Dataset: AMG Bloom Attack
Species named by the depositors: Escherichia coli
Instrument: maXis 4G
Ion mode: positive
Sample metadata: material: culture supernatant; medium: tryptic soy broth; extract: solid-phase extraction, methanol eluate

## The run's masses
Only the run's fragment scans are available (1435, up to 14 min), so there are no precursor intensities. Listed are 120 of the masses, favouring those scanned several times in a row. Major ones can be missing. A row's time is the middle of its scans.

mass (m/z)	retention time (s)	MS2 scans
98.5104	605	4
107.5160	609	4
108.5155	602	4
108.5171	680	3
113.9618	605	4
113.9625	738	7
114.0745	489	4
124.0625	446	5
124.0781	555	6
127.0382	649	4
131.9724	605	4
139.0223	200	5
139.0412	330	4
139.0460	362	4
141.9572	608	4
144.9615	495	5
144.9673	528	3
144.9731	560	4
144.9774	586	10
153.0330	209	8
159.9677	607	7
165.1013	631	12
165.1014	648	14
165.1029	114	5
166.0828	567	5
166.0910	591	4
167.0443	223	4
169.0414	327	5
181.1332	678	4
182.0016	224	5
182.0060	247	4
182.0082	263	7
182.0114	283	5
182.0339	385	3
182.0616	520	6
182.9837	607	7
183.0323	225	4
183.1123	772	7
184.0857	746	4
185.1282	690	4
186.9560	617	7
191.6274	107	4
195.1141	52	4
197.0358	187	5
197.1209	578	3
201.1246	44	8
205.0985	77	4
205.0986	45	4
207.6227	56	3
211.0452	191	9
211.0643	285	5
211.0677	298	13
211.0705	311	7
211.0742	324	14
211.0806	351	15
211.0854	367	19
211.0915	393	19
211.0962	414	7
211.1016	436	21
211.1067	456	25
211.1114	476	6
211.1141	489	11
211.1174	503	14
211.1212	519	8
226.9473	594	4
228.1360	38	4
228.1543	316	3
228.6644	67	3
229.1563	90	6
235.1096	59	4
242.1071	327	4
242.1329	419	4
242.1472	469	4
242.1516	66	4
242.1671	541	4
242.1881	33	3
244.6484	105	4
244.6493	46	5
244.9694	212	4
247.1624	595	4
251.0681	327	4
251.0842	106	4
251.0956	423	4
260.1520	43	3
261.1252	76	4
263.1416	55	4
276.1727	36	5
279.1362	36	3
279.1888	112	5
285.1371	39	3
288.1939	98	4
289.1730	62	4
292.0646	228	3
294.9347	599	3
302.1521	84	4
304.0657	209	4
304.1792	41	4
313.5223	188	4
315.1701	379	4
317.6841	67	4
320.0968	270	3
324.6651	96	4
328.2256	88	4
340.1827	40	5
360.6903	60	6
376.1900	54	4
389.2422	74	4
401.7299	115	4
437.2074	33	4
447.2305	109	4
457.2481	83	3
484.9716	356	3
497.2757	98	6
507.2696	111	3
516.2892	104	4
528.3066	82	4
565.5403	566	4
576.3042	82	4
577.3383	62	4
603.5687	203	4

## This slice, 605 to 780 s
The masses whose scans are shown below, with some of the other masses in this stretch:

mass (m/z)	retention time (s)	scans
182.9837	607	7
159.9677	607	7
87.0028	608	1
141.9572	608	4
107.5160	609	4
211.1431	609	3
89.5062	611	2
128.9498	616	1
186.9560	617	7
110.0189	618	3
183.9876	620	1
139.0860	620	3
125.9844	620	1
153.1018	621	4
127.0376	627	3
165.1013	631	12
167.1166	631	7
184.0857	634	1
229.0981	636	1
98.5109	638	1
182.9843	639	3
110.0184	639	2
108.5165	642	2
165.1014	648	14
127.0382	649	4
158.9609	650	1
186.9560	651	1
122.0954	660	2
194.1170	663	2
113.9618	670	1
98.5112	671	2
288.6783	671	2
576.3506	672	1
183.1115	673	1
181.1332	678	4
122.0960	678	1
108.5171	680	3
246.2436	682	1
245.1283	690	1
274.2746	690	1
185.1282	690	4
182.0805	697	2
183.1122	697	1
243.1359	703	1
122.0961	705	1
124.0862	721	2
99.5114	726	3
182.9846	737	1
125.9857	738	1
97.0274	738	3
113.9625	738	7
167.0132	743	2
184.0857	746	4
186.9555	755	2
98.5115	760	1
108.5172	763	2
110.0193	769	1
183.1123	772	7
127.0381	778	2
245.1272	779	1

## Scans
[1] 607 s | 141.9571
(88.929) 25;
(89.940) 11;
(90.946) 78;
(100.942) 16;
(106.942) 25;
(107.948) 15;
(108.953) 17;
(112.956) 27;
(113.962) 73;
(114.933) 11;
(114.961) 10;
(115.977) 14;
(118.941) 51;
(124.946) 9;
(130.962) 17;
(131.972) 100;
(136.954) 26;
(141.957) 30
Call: Likely inorganic or metal-containing ion. Confidence 0.80.

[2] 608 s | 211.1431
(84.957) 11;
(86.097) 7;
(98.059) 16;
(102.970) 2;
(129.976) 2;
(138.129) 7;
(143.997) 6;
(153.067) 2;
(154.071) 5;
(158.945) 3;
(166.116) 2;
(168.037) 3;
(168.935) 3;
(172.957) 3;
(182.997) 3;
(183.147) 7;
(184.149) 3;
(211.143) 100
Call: [M+H]+ of C11H18N2O2; a weak lead is Cyclo(proline-leucine), CC(C)CC1NC(=O)C2CCCN2C1=O or something close to it.

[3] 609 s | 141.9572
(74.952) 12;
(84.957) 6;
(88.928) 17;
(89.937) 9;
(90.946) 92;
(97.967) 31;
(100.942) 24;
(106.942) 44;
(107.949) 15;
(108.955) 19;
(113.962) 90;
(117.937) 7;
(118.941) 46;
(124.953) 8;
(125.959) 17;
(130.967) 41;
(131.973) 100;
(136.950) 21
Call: Likely inorganic or metal-containing ion. Confidence 0.80.

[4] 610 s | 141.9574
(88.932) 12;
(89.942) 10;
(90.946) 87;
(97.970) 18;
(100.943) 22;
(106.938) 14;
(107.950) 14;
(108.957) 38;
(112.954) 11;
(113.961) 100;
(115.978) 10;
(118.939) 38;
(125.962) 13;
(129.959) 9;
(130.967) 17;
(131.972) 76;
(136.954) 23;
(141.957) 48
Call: Likely inorganic or metal-containing ion. Confidence 0.80.

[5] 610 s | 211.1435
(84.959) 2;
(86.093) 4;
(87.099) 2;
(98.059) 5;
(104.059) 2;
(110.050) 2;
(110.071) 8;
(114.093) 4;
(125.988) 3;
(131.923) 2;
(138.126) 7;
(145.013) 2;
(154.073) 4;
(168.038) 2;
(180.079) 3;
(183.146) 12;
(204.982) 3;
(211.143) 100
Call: Best ion formula, uncertain: C11H19N2O2+.

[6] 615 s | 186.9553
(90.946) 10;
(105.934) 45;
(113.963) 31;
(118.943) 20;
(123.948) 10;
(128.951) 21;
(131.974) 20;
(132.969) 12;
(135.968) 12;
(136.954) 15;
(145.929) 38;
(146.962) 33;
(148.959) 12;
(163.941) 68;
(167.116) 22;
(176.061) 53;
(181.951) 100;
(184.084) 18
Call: Likely inorganic or metal-containing ion. This scan alone may not settle the call. Confidence 0.78.

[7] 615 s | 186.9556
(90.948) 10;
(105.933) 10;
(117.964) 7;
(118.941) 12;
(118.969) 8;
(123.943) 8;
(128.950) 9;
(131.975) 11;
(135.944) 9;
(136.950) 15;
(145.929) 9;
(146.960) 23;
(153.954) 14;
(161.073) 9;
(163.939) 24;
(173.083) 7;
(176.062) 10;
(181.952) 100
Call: Likely inorganic or metal-containing ion. Confidence 0.80.

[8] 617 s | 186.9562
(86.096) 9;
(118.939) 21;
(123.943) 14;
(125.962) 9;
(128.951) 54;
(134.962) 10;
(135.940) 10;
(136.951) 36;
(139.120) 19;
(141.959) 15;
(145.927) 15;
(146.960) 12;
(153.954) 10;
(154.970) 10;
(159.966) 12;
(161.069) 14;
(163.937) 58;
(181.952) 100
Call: Likely inorganic or metal-containing ion. This scan alone may not settle the call. Confidence 0.78.

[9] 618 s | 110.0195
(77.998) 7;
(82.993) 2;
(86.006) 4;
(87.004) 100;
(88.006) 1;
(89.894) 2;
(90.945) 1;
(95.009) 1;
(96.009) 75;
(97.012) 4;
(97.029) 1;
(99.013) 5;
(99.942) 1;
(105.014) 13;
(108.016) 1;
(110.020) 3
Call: Likely inorganic or metal-containing ion. Confidence 0.81.

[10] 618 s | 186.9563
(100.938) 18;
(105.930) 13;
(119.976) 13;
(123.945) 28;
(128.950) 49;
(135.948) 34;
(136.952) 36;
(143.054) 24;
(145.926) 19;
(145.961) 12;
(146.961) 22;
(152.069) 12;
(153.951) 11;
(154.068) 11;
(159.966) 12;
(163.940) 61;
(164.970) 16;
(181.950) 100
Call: Likely inorganic or metal-containing ion. This scan alone may not settle the call. Confidence 0.78.

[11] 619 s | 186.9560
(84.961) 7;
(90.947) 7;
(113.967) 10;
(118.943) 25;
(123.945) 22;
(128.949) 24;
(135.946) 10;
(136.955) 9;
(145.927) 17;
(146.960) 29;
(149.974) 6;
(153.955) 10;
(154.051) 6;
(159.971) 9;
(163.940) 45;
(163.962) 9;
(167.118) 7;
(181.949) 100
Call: Likely inorganic or metal-containing ion. Confidence 0.80.

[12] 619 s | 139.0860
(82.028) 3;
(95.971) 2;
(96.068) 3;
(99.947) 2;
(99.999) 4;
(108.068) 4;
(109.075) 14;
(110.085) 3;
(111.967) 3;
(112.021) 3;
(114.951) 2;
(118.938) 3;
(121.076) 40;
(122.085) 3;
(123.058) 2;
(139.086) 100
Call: C7H11N2O+; most likely C7H10N2O as [M+H]+. No structure assigned. Confidence 0.89.
Candidates for C7H10N2O [M+H]+, with the chance of each:
2-(3-methylpyrazin-2-yl)ethanol, Cc1nccnc1CCO (0.15)
2-(6-methylpyrazin-2-yl)ethanol, Cc1cncc(CCO)n1 (0.15)
2-(5-methylpyrazin-2-yl)ethanol, Cc1cnc(CCO)cn1 (0.05)
3-(2-methyl-1H-imidazol-5-yl)prop-2-en-1-ol, Cc1ncc(C=CCO)[nH]1 (0.03)
something else (0.62)
Annotated peaks:
m/z 82.028 C4H4NO+ (loss of C3H7N)
m/z 109.075 C6H9N2+ (loss of CH2O)
m/z 121.076 C7H9N2+ (loss of H2O)
m/z 139.086 C7H11N2O+ precursor

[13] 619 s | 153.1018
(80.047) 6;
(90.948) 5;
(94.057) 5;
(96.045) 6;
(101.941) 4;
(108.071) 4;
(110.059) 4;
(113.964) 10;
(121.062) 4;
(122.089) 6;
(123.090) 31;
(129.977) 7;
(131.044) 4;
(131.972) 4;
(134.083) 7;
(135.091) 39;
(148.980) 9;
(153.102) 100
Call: Best ion formula, uncertain: C8H13N2O+. Confidence 0.63.
Candidates for C8H12N2O [M+H]+, with the chance of each:
(3,5,6-trimethylpyrazin-2-yl)methanol, Cc1nc(C)c(CO)nc1C (0.05)
CCc1cnc(CCO)cn1 (in silico) (0.04)
CCc1cncc(CCO)n1 (in silico) (0.03)
something else (0.88)
Annotated peaks:
m/z 96.045 C5H6NO+ (loss of C3H7N)
m/z 110.059 C6H8NO+ (loss of C2H5N)
m/z 123.090 C7H11N2+ (loss of CH2O)
m/z 135.091 C8H11N2+ (loss of H2O)
m/z 153.102 C8H13N2O+ precursor

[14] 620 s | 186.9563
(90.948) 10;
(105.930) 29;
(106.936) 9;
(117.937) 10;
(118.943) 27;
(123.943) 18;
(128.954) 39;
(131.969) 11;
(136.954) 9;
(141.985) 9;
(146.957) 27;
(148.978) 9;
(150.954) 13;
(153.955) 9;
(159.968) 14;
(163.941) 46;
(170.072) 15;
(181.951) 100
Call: Likely inorganic or metal-containing ion. This scan alone may not settle the call. Confidence 0.78.

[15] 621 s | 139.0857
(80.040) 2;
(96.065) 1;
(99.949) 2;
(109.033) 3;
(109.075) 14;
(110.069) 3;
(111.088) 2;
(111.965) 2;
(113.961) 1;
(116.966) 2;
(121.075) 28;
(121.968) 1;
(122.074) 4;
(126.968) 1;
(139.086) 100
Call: C7H11N2O+; most likely C7H10N2O as [M+H]+. No structure assigned. This scan alone may not settle the call. Confidence 0.81.
Candidates for C7H10N2O [M+H]+, with the chance of each:
3-(2-methyl-1H-imidazol-5-yl)prop-2-en-1-ol, Cc1ncc(C=CCO)[nH]1 (0.07)
3-(5-methyl-1H-imidazol-4-yl)prop-2-en-1-ol, Cc1[nH]cnc1C=CCO (0.06)
something else (0.87)
Annotated peaks:
m/z 109.075 C6H9N2+ (loss of CH2O)
m/z 121.075 C7H9N2+ (loss of H2O)
m/z 139.086 C7H11N2O+ precursor

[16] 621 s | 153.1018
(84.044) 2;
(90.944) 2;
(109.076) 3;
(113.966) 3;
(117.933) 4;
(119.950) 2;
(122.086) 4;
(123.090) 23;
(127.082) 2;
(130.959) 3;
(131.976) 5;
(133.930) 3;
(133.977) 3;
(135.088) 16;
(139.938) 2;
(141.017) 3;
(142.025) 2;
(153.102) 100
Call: Best ion formula, uncertain: C8H13N2O+.

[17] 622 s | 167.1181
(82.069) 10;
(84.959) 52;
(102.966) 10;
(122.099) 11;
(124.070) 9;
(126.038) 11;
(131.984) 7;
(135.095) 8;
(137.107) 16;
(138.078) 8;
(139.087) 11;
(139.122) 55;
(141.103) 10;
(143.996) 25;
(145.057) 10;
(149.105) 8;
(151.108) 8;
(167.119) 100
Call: C9H15N2O+; most likely C9H14N2O as [M+H]+. No structure assigned.

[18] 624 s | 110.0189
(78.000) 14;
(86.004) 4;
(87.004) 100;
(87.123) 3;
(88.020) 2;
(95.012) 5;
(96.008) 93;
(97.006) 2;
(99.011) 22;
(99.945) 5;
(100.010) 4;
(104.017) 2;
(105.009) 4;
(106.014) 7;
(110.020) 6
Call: Likely inorganic or metal-containing ion. Confidence 0.81.

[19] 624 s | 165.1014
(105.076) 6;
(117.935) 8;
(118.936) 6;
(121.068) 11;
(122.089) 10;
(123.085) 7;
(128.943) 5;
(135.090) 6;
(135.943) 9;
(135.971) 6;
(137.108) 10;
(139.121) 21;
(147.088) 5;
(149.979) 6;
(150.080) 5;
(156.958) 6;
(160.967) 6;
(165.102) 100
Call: Ion formula C9H13N2O+; adduct and structure open. This scan alone may not settle the call.

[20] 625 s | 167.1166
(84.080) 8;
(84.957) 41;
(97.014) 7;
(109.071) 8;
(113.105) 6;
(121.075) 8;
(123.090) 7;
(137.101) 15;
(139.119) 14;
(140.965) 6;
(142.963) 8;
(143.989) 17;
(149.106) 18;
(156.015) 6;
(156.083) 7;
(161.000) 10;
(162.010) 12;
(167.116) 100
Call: Best ion formula, uncertain: C9H15N2O+. This scan alone may not settle the call.

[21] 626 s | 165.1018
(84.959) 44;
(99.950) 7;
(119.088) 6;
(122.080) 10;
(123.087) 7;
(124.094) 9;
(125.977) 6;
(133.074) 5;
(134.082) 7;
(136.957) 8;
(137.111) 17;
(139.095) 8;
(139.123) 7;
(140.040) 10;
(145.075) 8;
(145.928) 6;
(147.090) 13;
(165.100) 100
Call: Ion formula C9H13N2O+; adduct and structure open. This scan alone may not settle the call.

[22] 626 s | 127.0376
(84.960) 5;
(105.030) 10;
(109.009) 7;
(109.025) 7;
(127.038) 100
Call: Best ion formula, uncertain: C6H7O3+. This scan alone may not settle the call.

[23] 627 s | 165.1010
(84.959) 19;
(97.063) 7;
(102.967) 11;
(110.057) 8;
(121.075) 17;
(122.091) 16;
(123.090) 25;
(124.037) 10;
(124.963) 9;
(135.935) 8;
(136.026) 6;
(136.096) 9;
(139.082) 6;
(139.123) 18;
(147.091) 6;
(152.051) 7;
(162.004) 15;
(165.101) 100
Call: Best ion formula, uncertain: C9H13N2O+. This scan alone may not settle the call.

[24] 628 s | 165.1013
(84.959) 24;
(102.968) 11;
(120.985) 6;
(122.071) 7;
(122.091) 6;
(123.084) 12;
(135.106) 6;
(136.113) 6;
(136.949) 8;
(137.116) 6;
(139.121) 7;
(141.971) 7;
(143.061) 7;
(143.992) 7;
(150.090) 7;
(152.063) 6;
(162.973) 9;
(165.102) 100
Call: Best ion formula, uncertain: C9H13N2O+. This scan alone may not settle the call.

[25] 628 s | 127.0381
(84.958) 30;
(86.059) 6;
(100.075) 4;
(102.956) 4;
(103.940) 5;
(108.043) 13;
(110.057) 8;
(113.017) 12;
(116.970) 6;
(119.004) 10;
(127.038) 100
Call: Best ion formula, uncertain: C6H7O3+. This scan alone may not settle the call.

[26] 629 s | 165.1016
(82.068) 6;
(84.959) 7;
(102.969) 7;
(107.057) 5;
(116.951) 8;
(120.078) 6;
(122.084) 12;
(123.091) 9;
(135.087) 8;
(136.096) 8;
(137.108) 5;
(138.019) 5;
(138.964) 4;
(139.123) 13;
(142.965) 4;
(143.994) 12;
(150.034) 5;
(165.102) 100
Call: Best ion formula, uncertain: C9H13N2O+. This scan alone may not settle the call.

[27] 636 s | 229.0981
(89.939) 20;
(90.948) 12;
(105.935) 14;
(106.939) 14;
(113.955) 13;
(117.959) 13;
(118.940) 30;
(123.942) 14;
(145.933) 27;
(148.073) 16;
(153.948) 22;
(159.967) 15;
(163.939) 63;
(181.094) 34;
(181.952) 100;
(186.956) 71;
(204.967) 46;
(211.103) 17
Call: Losses from the precursor: CH4S to 181.094. Formula: undetermined. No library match.

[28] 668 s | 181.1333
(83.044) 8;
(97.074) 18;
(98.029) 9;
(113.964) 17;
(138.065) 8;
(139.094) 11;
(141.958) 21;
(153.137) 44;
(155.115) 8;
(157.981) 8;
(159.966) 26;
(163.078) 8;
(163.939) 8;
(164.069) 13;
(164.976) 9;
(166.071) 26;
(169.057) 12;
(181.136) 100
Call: Losses from the precursor: CO to 153.137. Formula: undetermined. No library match.

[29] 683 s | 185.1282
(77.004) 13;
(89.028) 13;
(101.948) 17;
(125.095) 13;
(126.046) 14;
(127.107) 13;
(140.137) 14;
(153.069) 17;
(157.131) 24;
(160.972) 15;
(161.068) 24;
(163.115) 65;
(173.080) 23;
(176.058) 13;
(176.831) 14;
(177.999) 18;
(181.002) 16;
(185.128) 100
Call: Best ion formula, uncertain: C9H17N2O2+. This scan alone may not settle the call. Some main peaks are unassigned, so the spectrum may be mixed.

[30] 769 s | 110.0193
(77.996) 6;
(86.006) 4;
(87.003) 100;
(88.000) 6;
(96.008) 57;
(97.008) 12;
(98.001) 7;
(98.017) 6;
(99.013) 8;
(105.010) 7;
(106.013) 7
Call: Likely inorganic or metal-containing ion. Confidence 0.81.

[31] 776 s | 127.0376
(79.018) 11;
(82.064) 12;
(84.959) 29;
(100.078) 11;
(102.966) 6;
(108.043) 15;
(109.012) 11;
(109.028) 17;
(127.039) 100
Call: Ion formula C6H7O3+; adduct and structure open.

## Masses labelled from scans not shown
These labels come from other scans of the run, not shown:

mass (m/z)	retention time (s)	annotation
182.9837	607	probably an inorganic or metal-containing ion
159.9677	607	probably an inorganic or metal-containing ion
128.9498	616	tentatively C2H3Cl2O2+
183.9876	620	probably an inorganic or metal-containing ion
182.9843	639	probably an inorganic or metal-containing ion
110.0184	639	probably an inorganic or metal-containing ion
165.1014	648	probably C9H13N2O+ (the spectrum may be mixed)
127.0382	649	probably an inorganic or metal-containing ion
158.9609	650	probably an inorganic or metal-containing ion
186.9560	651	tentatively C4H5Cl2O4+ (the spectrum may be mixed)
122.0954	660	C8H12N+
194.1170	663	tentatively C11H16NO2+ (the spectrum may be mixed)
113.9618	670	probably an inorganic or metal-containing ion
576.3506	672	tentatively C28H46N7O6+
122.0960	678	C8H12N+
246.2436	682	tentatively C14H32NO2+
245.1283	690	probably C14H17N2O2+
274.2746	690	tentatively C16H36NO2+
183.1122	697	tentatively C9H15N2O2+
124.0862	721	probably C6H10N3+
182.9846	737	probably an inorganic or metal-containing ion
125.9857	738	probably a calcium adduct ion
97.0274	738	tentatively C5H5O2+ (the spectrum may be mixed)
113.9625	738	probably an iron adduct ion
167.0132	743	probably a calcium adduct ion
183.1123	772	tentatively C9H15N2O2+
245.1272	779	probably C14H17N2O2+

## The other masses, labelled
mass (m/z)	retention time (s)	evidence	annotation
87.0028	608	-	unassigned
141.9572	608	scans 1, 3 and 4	probably an inorganic or metal-containing ion
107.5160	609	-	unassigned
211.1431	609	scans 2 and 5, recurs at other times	tentatively Cyclo(proline-leucine) or an isomer, C11H18N2O2 [M+H]+ (perhaps background, or a peak's tail)
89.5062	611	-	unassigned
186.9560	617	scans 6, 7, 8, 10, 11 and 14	probably an inorganic or metal-containing ion
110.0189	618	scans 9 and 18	probably an inorganic or metal-containing ion
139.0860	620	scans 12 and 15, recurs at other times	probably C7H10N2O [M+H]+ (perhaps background, or a peak's tail)
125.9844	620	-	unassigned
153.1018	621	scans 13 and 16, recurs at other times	tentatively C8H13N2O+ (perhaps background, or a peak's tail)
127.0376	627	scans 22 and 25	tentatively C6H7O3+
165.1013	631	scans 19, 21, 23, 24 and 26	probably C9H13N2O+
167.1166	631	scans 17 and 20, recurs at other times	probably C9H14N2O [M+H]+ (perhaps background, or a peak's tail)
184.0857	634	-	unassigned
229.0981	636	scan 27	unassigned
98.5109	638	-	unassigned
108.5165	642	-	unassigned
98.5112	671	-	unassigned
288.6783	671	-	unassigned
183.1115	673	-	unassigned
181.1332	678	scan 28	unassigned
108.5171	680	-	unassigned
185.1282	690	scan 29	tentatively C9H17N2O2+ (the spectrum may be mixed)
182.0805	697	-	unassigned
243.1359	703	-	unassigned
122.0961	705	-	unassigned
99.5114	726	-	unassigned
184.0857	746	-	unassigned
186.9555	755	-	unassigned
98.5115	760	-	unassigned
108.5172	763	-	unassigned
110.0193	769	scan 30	probably an inorganic or metal-containing ion
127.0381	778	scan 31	probably C6H7O3+